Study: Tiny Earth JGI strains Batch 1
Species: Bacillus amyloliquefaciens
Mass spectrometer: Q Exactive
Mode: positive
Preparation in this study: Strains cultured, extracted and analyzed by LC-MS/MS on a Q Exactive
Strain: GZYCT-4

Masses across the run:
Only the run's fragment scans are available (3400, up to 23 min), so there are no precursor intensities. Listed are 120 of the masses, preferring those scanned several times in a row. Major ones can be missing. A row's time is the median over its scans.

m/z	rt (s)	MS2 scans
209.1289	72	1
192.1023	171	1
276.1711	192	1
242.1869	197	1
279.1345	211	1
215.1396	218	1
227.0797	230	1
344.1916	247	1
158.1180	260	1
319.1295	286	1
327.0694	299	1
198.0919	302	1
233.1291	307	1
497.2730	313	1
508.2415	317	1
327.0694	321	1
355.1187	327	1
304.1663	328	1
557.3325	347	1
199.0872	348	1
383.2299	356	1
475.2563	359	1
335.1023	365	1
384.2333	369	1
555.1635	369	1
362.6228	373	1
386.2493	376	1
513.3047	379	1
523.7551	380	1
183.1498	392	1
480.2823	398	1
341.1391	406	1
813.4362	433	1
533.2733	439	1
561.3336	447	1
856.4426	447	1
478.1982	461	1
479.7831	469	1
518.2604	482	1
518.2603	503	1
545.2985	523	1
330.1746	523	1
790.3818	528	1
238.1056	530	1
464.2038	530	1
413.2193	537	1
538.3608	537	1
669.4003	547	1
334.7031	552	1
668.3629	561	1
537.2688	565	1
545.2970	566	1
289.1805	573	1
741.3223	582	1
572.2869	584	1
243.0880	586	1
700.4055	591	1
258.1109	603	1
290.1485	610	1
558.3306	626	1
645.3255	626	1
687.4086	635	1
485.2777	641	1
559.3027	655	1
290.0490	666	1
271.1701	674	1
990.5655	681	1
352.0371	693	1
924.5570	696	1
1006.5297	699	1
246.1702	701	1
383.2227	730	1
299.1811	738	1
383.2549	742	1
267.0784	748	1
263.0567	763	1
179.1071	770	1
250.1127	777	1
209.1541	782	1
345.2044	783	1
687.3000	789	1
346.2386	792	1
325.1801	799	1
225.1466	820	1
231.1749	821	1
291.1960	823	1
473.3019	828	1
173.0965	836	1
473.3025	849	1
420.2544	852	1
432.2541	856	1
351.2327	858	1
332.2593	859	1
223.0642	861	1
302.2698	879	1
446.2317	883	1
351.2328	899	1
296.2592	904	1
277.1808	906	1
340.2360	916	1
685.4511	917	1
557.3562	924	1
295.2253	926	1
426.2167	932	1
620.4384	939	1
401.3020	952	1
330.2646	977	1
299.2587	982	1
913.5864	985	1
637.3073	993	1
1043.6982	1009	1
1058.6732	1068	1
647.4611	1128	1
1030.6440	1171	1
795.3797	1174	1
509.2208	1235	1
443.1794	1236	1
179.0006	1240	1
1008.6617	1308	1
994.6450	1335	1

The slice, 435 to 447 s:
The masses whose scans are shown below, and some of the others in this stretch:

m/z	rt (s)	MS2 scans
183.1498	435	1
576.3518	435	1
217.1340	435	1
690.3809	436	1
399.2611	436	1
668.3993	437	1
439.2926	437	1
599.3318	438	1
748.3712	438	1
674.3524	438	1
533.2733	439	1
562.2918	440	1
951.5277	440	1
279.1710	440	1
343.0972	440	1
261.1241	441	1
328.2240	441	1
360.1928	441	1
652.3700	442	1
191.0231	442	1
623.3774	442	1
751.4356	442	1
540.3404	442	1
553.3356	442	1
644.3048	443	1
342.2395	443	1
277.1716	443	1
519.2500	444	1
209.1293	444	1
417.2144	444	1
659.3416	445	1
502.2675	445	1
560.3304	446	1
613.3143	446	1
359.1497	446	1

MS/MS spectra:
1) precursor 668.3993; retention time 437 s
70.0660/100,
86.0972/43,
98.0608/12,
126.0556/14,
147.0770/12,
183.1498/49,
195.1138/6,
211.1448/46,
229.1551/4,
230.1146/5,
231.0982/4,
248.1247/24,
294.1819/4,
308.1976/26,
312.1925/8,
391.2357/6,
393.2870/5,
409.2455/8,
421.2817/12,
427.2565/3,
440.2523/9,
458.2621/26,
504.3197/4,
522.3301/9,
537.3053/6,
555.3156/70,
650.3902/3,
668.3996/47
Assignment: [M+H]+ of C31H53N7O9; a weak lead is CCC(C)C(N)C(=O)N1CCCC1C(=O)N1CCCC1C(=O)NC(CC(C)C)C(=O)NC(C(=O)NC(CCC(N)=O)C(=O)O)C(C)O or something close to it. Estimated probability 0.52. Likely class: Polypeptides.
Ranked candidates for C31H53N7O9 [M+H]+:
- CCC(C)C(N)C(=O)N1CCCC1C(=O)N1CCCC1C(=O)NC(CC(C)C)C(=O)NC(C(=O)NC(CCC(N)=O)C(=O)O)C(C)O (0.20)
- none of these (0.80)
Peaks:
- 668.3996 precursor
- 555.3156 C25H43N6O8+ (loss of C6H11NO)
- 537.3053 C25H41N6O7+ (loss of C6H13NO2)
- 522.3301 C26H44N5O6+ (loss of C5H10N2O3)
- 458.2621 C20H36N5O7+
- 440.2523 C20H34N5O6+
- 391.2357 C20H31N4O4+
- 312.1925 C15H26N3O4+
- 308.1976 C16H26N3O3+
- 248.1247 C9H18N3O5+
- 230.1146 C9H16N3O4+
- 229.1551 C11H21N2O3+
- 211.1448 C11H19N2O2+
- 195.1138 C10H15N2O2+
- 183.1498 C10H19N2O+
- 147.0770 C5H11N2O3+
- 126.0556 C6H8NO2+
- 98.0608 C5H8NO+
- 86.0972 C5H12N+
- 70.0660 C4H8N+

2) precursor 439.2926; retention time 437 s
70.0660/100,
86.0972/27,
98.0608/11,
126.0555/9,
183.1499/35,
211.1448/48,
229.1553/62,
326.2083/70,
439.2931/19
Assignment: C22H39N4O5+; most likely C22H38N4O5 as [M+H]+. No structure assigned. Estimated probability 1.00. Likely class: Polypeptides.
Ranked candidates for C22H38N4O5 [M+H]+:
- CC(C)CC(N)C(=O)N1CCCC1C(=O)N1CCCC1C(=O)NC(CC(C)C)C(=O)O (0.04)
- CCC(C)C(NC(=O)C1CCCN1C(=O)C1CCCN1C(=O)C(N)CC(C)C)C(=O)O (in silico) (0.04)
- CCC(C)C(N)C(=O)N1CCCC1C(=O)N1CCCC1C(=O)NC(C(=O)O)C(C)CC (in silico) (0.03)
- CCC(C)C(N)C(=O)N1CCCC1C(=O)N1CCCC1C(=O)NC(CC(C)C)C(=O)O (in silico) (0.03)
- none of these (0.86)
Peaks:
- 439.2931 precursor
- 326.2083 C16H28N3O4+ (loss of C6H11NO)
- 229.1553 C11H21N2O3+
- 211.1448 C11H19N2O2+
- 183.1499 C10H19N2O+
- 126.0555 C6H8NO2+
- 98.0608 C5H8NO+
- 86.0972 C5H12N+
- 70.0660 C4H8N+

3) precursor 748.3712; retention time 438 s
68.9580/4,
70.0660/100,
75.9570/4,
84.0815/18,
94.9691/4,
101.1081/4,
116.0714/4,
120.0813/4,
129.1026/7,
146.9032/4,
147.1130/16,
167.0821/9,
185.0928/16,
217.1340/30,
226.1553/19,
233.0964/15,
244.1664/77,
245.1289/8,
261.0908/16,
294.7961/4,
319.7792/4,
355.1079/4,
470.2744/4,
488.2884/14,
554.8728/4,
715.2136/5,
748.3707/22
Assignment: Likely CSCCC(NC(=O)C(N)CCC(=O)O)C(=O)N1CCCC1C(=O)NC(Cc1ccccc1)C(=O)N1CCCC1C(=O)NC(CCCCN)C(=O)O or a close isomer (C35H53N7O9S, [M+H]+). Estimated probability 0.76. Likely class: Polypeptides.
Peaks:
- 748.3707 precursor
- 245.1289 C14H17N2O2+
- 244.1664 C11H22N3O3+
- 226.1553 C11H20N3O2+
- 217.1340 C13H17N2O+
- 185.0928 C8H13N2O3+
- 167.0821 C8H11N2O2+
- 147.1130 C6H15N2O2+
- 129.1026 C6H13N2O+
- 120.0813 C8H10N+
- 116.0714 C5H10NO2+
- 84.0815 C5H10N+
- 70.0660 C4H8N+

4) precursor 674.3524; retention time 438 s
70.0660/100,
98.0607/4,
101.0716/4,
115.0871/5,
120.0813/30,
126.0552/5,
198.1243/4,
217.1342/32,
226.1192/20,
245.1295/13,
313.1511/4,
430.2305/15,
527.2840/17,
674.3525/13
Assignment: [M+H]+ of C32H47N7O9; a weak lead is CC(C)C(NC(=O)C(CO)NC(=O)C(CCC(N)=O)NC(=O)C1CCCN1C(=O)C1CCCN1C(=O)C(N)Cc1ccccc1)C(=O)O or something close to it. Estimated probability 0.69.
Peaks:
- 674.3525 precursor
- 527.2840 C23H39N6O8+ (loss of C9H9NO)
- 430.2305 C18H32N5O7+
- 245.1295 C14H17N2O2+
- 226.1192 C10H16N3O3+
- 217.1342 C13H17N2O+
- 198.1243 C9H16N3O2+
- 126.0552 C6H8NO2+
- 120.0813 C8H10N+
- 115.0871 C5H11N2O+
- 101.0716 C4H9N2O+
- 98.0607 C5H8NO+
- 70.0660 C4H8N+

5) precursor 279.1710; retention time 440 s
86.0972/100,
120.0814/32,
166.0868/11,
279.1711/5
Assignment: [M+H]+ of C15H22N2O3; a weak lead is H-Leu-Phe-OH, CC(C)CC(N)C(=O)NC(Cc1ccccc1)C(=O)O or something close to it. Estimated probability 0.53. Likely class: Carboxylic acids and derivatives.
Peaks:
- 279.1711 precursor
- 166.0868 C9H12NO2+ (loss of C6H11NO)
- 120.0814 C8H10N+ (loss of C7H13NO3)
- 86.0972 C5H12N+ (loss of C10H11NO3)

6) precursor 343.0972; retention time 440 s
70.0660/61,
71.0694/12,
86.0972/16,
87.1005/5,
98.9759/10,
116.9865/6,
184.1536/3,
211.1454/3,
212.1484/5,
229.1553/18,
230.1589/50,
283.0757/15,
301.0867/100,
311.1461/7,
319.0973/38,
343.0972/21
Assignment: Mass differences fit C2H2O to 301.0867, C2H4O2 to 283.0757. Low-mass fragments fit 86.0972 C5H12N+. Commonly read as 86.0972 (leucine or isoleucine immonium), though other structures fit. No formula scored well. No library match.

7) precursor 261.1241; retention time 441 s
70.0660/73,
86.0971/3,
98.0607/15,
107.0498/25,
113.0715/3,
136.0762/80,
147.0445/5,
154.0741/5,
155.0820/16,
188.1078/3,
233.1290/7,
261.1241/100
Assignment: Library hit: cyclo(tyrosyl-prolyl); C14H16N2O3; [M+H]+; O=C1C(Cc2ccc(O)cc2)N=C(O)C2CCCN12. Class: Organic acids and derivatives / Carboxylic acids and derivatives.
Peaks:
- 261.1241 precursor
- 233.1290 C13H17N2O2+ (loss of CO)
- 188.1078 C12H14NO+ (loss of C2H3NO2)
- 155.0820 C7H11N2O2+ from *C1N=C(O)C2CCCN2C1=O
- 147.0445 C9H7O2+ (loss of C5H10N2O)
- 136.0762 C8H10NO+ tyrosine immonium
- 113.0715 C5H9N2O+ (loss of C9H8O2)
- 107.0498 C7H7O+ hydroxybenzyl
- 98.0607 C5H8NO+ (loss of C9H9NO2)
- 70.0660 C4H8N+ pyrrolinium (proline/pyrrolidine immonium)

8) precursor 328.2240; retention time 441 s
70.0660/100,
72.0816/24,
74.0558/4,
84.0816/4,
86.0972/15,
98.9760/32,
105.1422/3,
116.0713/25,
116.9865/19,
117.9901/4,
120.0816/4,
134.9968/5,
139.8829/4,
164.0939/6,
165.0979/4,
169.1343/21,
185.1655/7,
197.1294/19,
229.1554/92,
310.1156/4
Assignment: [M+H]+ of C16H29N3O4; a weak lead is Diprotin B, CC(C)CC(NC(=O)C1CCCN1C(=O)C(N)C(C)C)C(=O)O or something close to it. Estimated probability 0.52.
Ranked candidates for C16H29N3O4 [M+H]+:
- Diprotin B, CC(C)CC(NC(=O)C1CCCN1C(=O)C(N)C(C)C)C(=O)O (0.30)
- CCC(C)C(NC(=O)C1CCCN1C(=O)C(N)C(C)C)C(=O)O (0.11)
- none of these (0.59)
Peaks:
- 229.1554 C11H21N2O3+ (loss of C5H9NO)
- 197.1294 C10H17N2O2+ (loss of C6H13NO2)
- 185.1655 C10H21N2O+ (loss of C6H9NO3)
- 169.1343 C9H17N2O+ (loss of C7H13NO3)
- 120.0816 C8H10N+
- 116.0713 C5H10NO2+
- 86.0972 C5H12N+
- 84.0816 C5H10N+
- 72.0816 C4H10N+
- 70.0660 C4H8N+

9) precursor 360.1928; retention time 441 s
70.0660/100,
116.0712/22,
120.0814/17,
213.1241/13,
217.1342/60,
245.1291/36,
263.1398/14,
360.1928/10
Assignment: Likely Phe-Pro-Pro, NC(Cc1ccccc1)C(=O)N1CCCC1C(=O)N1CCCC1C(=O)O or a close isomer (C19H25N3O4, [M+H]+). Estimated probability 0.74. Likely class: Polypeptides.
Peaks:
- 360.1928 precursor
- 263.1398 C14H19N2O3+ (loss of C5H7NO)
- 245.1291 C14H17N2O2+ (loss of C5H9NO2)
- 217.1342 C13H17N2O+ (loss of C6H9NO3)
- 213.1241 C10H17N2O3+ (loss of C9H9NO)
- 120.0814 C8H10N+
- 116.0712 C5H10NO2+
- 70.0660 C4H8N+

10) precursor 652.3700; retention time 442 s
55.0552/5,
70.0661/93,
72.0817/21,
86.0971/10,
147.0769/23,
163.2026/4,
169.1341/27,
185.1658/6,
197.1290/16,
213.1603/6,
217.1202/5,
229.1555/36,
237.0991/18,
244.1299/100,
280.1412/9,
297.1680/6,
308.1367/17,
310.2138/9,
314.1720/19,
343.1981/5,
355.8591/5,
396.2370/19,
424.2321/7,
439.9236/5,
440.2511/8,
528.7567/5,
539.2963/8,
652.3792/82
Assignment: Low-mass fragments fit 169.1341 C9H17N2O+, 147.0769 C5H11N2O3+, 86.0971 C5H12N+. No formula scored well. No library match.

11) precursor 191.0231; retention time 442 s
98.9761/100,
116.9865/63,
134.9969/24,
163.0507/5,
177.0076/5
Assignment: Reads as calcium adduct ion (CaC5H11O5+). Estimated probability 0.88.

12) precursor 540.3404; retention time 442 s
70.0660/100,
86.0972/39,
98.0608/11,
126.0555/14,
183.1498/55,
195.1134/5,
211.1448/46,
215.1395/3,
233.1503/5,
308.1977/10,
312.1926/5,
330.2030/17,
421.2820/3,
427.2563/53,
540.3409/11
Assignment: [M+H]+ of C26H45N5O7; a weak lead is CCC(C)C(N)C(=O)N1CCCC1C(=O)N1CCCC1C(=O)NC(CC(C)C)C(=O)NC(C(=O)O)C(C)O or something close to it. Estimated probability 0.52. Likely class: Polypeptides.
Ranked candidates for C26H45N5O7 [M+H]+:
- CCC(C)C(N)C(=O)N1CCCC1C(=O)N1CCCC1C(=O)NC(CC(C)C)C(=O)NC(C(=O)O)C(C)O (0.28)
- CCC(C)C(N)C(=O)N1CCCC1C(=O)N1CCCC1C(=O)NC(C(=O)NC(C(=O)O)C(C)O)C(C)CC (in silico) (0.03)
- CC(C)CC(N)C(=O)N1CCCC1C(=O)N1CCCC1C(=O)NC(CC(C)C)C(=O)NC(C(=O)O)C(C)O (in silico) (0.03)
- none of these (0.66)
Peaks:
- 540.3409 precursor
- 427.2563 C20H35N4O6+ (loss of C6H11NO)
- 330.2030 C15H28N3O5+
- 312.1926 C15H26N3O4+
- 308.1977 C16H26N3O3+
- 233.1503 C10H21N2O4+
- 211.1448 C11H19N2O2+
- 195.1134 C10H15N2O2+
- 183.1498 C10H19N2O+
- 126.0555 C6H8NO2+
- 98.0608 C5H8NO+
- 86.0972 C5H12N+
- 70.0660 C4H8N+

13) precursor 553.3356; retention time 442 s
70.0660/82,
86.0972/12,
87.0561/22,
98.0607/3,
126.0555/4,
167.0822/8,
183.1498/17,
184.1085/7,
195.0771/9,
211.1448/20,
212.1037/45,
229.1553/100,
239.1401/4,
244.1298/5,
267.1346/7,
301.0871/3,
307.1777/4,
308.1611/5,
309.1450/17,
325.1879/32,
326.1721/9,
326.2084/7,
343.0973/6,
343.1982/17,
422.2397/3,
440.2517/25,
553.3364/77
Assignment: C26H45N6O7+; most likely C26H44N6O7 as [M+H]+. No structure assigned. Estimated probability 0.99.
Peaks:
- 553.3364 precursor
- 440.2517 C20H34N5O6+ (loss of C6H11NO)
- 343.1982 C15H27N4O5+
- 326.2084 C16H28N3O4+
- 326.1721 C15H24N3O5+
- 325.1879 C15H25N4O4+
- 309.1450 C15H21N2O5+
- 308.1611 C15H22N3O4+
- 307.1777 C15H23N4O3+
- 267.1346 C13H19N2O4+
- 244.1298 C10H18N3O4+
- 229.1553 C11H21N2O3+
- 212.1037 C9H14N3O3+
- 211.1448 C11H19N2O2+
- 195.0771 C9H11N2O3+
- 184.1085 C8H14N3O2+
- 183.1498 C10H19N2O+
- 167.0822 C8H11N2O2+
- 87.0561 C3H7N2O+
- 86.0972 C5H12N+
- 70.0660 C4H8N+

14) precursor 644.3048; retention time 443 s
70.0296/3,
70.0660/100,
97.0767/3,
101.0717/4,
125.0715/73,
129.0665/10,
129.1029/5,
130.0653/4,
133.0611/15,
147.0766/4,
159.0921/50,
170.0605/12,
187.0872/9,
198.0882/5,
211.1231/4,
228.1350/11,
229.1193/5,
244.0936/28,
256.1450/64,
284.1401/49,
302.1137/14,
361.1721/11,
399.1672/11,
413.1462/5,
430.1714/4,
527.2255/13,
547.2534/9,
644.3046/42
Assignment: C30H42N7O9+; most likely C30H41N7O9 as [M+H]+. No structure assigned. Estimated probability 0.88.
Ranked candidates for C30H41N7O9 [M+H]+:
- CC(C)C(NC(=O)C(CCC(N)=O)NC(=O)C(CC(=O)O)NC(=O)C(Cc1c[nH]c2ccccc12)NC(=O)C1CCCN1)C(=O)O (in silico) (0.19)
- none of these (0.81)
Peaks:
- 644.3046 precursor
- 547.2534 C25H35N6O8+ (loss of C5H7NO)
- 527.2255 C25H31N6O7+ (loss of C5H11NO2)
- 302.1137 C13H14N6O3+•
- 284.1401 C16H18N3O2+
- 256.1450 C15H18N3O+
- 244.0936 C9H14N3O5+
- 229.1193 C10H17N2O4+
- 228.1350 C10H18N3O3+
- 198.0882 C8H12N3O3+
- 187.0872 C11H11N2O+
- 170.0605 C11H8NO+
- 159.0921 C10H11N2+
- 133.0611 C4H9N2O3+
- 130.0653 C9H8N+
- 129.1029 C6H13N2O+
- 129.0665 C5H9N2O2+
- 125.0715 C6H9N2O+
- 70.0660 C4H8N+

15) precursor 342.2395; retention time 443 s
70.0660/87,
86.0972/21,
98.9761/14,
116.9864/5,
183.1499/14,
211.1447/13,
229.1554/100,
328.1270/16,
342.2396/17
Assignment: diprotin A, C17H31N3O4, [M+H]+, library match (level 2). SMILES CCC(C)C(N)C(=O)N1CCCC1C(=O)NC(C(=O)O)C(C)CC No standard was run, so an isomer is possible.
Peaks:
- 342.2396 precursor
- 229.1554 C11H21N2O3+ (loss of C6H11NO)
- 211.1447 C11H19N2O2+ (loss of C6H13NO2)
- 183.1499 C10H19N2O+ (loss of C7H13NO3)
- 86.0972 C5H12N+
- 70.0660 C4H8N+

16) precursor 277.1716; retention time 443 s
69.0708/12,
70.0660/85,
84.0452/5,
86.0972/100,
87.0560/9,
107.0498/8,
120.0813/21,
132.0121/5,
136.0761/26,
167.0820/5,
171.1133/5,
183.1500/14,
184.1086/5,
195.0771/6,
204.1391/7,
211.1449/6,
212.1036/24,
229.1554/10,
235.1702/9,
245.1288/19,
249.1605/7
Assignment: Low-mass fragments fit 171.1133 C8H15N2O2+, 120.0813 C8H10N+, 87.0560 C3H7N2O+, 86.0972 C5H12N+. Commonly read as 120.0813 (phenylalanine immonium), 86.0972 (leucine or isoleucine immonium), though other structures fit. No formula scored well. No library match.

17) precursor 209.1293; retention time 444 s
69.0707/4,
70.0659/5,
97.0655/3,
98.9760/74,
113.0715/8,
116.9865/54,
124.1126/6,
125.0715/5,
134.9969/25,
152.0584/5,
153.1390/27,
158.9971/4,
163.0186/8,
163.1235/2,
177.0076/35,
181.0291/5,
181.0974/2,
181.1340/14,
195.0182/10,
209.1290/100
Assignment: Ion formula probably C11H17N2O2+. The call may need more than this one scan. Much of the strong signal is not assigned to this ion.

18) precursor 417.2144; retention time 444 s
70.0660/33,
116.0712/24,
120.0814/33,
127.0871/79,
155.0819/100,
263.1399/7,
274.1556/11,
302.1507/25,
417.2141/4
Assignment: C21H29N4O5+; most likely C21H28N4O5 as [M+H]+. No structure assigned. Estimated probability 1.00. Likely class: Polypeptides.
Ranked candidates for C21H28N4O5 [M+H]+:
- NCC(=O)N1CCCC1C(=O)NC(Cc1ccccc1)C(=O)N1CCCC1C(=O)O (in silico) (0.21)
- none of these (0.79)
Peaks:
- 417.2141 precursor
- 302.1507 C16H20N3O3+ (loss of C5H9NO2)
- 274.1556 C15H20N3O2+ (loss of C6H9NO3)
- 263.1399 C14H19N2O3+ (loss of C7H10N2O2)
- 155.0819 C7H11N2O2+
- 127.0871 C6H11N2O+
- 120.0814 C8H10N+
- 116.0712 C5H10NO2+
- 70.0660 C4H8N+

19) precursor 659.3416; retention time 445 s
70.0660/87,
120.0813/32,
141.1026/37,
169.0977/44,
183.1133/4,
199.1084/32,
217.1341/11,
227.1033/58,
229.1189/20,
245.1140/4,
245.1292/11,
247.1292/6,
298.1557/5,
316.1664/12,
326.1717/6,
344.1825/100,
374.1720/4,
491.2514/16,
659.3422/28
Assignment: C32H47N6O9+; most likely C32H46N6O9 as [M+H]+. No structure assigned. Estimated probability 1.00. Likely class: Carboxylic acids and derivatives.
Ranked candidates for C32H46N6O9 [M+H]+:
- CC(N)C(=O)N1CCCC1C(=O)NC(Cc1ccccc1)C(=O)N1CCCC1C(=O)NC(CCC(=O)O)C(=O)NC(C(=O)O)C(C)C (in silico) (0.24)
- none of these (0.76)
Peaks:
- 659.3422 precursor
- 491.2514 C24H35N4O7+ (loss of C8H12N2O2)
- 344.1825 C15H26N3O6+
- 326.1717 C15H24N3O5+
- 316.1664 C17H22N3O3+
- 298.1557 C17H20N3O2+
- 247.1292 C10H19N2O5+
- 245.1292 C14H17N2O2+
- 229.1189 C10H17N2O4+
- 227.1033 C10H15N2O4+
- 217.1341 C13H17N2O+
- 199.1084 C9H15N2O3+
- 183.1133 C9H15N2O2+
- 169.0977 C8H13N2O2+
- 141.1026 C7H13N2O+
- 120.0813 C8H10N+
- 70.0660 C4H8N+

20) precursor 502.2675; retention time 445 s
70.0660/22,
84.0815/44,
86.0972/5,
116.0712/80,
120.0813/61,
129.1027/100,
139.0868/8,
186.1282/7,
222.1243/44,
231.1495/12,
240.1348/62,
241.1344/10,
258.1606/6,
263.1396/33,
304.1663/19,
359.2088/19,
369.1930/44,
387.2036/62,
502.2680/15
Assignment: C25H36N5O6+; most likely C25H35N5O6 as [M+H]+. No structure assigned. Estimated probability 0.95.
Ranked candidates for C25H35N5O6 [M+H]+:
- NCCCCC(NC(=O)C1CCC(=O)N1)C(=O)NC(Cc1ccccc1)C(=O)N1CCCC1C(=O)O (in silico) (0.20)
- none of these (0.80)
Peaks:
- 502.2680 precursor
- 387.2036 C20H27N4O4+ (loss of C5H9NO2)
- 369.1930 C20H25N4O3+ (loss of C5H11NO3)
- 359.2088 C19H27N4O3+ (loss of C6H9NO3)
- 304.1663 C16H22N3O3+ (loss of C9H14N2O3)
- 263.1396 C14H19N2O3+
- 258.1606 C15H20N3O+
- 241.1344 C15H17N2O+
- 240.1348 C11H18N3O3+
- 231.1495 C14H19N2O+
- 222.1243 C11H16N3O2+
- 186.1282 C13H16N+
- 139.0868 C7H11N2O+
- 129.1027 C6H13N2O+
- 120.0813 C8H10N+
- 116.0712 C5H10NO2+
- 86.0972 C5H12N+
- 84.0815 C5H10N+
- 70.0660 C4H8N+

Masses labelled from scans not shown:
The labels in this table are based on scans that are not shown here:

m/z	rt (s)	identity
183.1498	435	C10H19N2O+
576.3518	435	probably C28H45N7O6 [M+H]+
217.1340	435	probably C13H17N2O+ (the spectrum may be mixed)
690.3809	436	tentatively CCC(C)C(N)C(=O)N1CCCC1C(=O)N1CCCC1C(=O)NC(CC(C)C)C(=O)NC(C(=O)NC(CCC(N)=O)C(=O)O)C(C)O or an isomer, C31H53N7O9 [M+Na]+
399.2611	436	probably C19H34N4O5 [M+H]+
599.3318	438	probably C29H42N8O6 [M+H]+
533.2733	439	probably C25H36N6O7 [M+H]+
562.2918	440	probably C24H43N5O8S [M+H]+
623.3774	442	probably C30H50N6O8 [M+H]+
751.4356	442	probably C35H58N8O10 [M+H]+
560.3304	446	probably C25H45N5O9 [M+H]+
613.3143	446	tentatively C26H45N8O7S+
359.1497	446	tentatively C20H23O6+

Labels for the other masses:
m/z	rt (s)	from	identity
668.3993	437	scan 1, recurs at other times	tentatively CCC(C)C(N)C(=O)N1CCCC1C(=O)N1CCCC1C(=O)NC(CC(C)C)C(=O)NC(C(=O)NC(CCC(N)=O)C(=O)O)C(C)O or an isomer, C31H53N7O9 [M+H]+ (perhaps background, or a peak's tail)
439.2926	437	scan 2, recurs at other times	probably C22H38N4O5 [M+H]+ (perhaps background, or a peak's tail)
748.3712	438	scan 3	likely CSCCC(NC(=O)C(N)CCC(=O)O)C(=O)N1CCCC1C(=O)NC(Cc1ccccc1)C(=O)N1CCCC1C(=O)NC(CCCCN)C(=O)O or an isomer, C35H53N7O9S [M+H]+
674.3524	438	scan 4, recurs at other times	tentatively CC(C)C(NC(=O)C(CO)NC(=O)C(CCC(N)=O)NC(=O)C1CCCN1C(=O)C1CCCN1C(=O)C(N)Cc1ccccc1)C(=O)O or an isomer, C32H47N7O9 [M+H]+ (perhaps background, or a peak's tail)
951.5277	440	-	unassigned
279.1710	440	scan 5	tentatively H-Leu-Phe-OH or an isomer, C15H22N2O3 [M+H]+
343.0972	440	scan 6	unassigned
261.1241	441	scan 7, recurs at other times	putatively cyclo(tyrosyl-prolyl), C14H16N2O3 [M+H]+ (perhaps background, or a peak's tail)
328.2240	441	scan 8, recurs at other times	tentatively Diprotin B or an isomer, C16H29N3O4 [M+H]+ (perhaps background, or a peak's tail)
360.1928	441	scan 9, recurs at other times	likely Phe-Pro-Pro or an isomer, C19H25N3O4 [M+H]+ (perhaps background, or a peak's tail)
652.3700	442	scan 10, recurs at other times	unassigned (perhaps background, or a peak's tail)
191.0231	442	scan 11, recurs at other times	probably a calcium adduct ion (perhaps background, or a peak's tail)
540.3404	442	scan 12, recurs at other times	tentatively CCC(C)C(N)C(=O)N1CCCC1C(=O)N1CCCC1C(=O)NC(CC(C)C)C(=O)NC(C(=O)O)C(C)O or an isomer, C26H45N5O7 [M+H]+ (perhaps background, or a peak's tail)
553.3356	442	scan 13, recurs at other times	probably C26H44N6O7 [M+H]+ (perhaps background, or a peak's tail)
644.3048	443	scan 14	probably C30H41N7O9 [M+H]+
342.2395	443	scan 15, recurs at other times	putatively diprotin A or an isomer, C17H31N3O4 [M+H]+ (perhaps background, or a peak's tail)
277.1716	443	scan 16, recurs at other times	unassigned (perhaps background, or a peak's tail)
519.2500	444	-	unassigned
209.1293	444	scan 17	tentatively C11H17N2O2+ (the spectrum may be mixed)
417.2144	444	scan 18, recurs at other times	probably C21H28N4O5 [M+H]+ (perhaps background, or a peak's tail)
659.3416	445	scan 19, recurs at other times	probably C32H46N6O9 [M+H]+ (perhaps background, or a peak's tail)
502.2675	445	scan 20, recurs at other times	probably C25H35N5O6 [M+H]+ (perhaps background, or a peak's tail)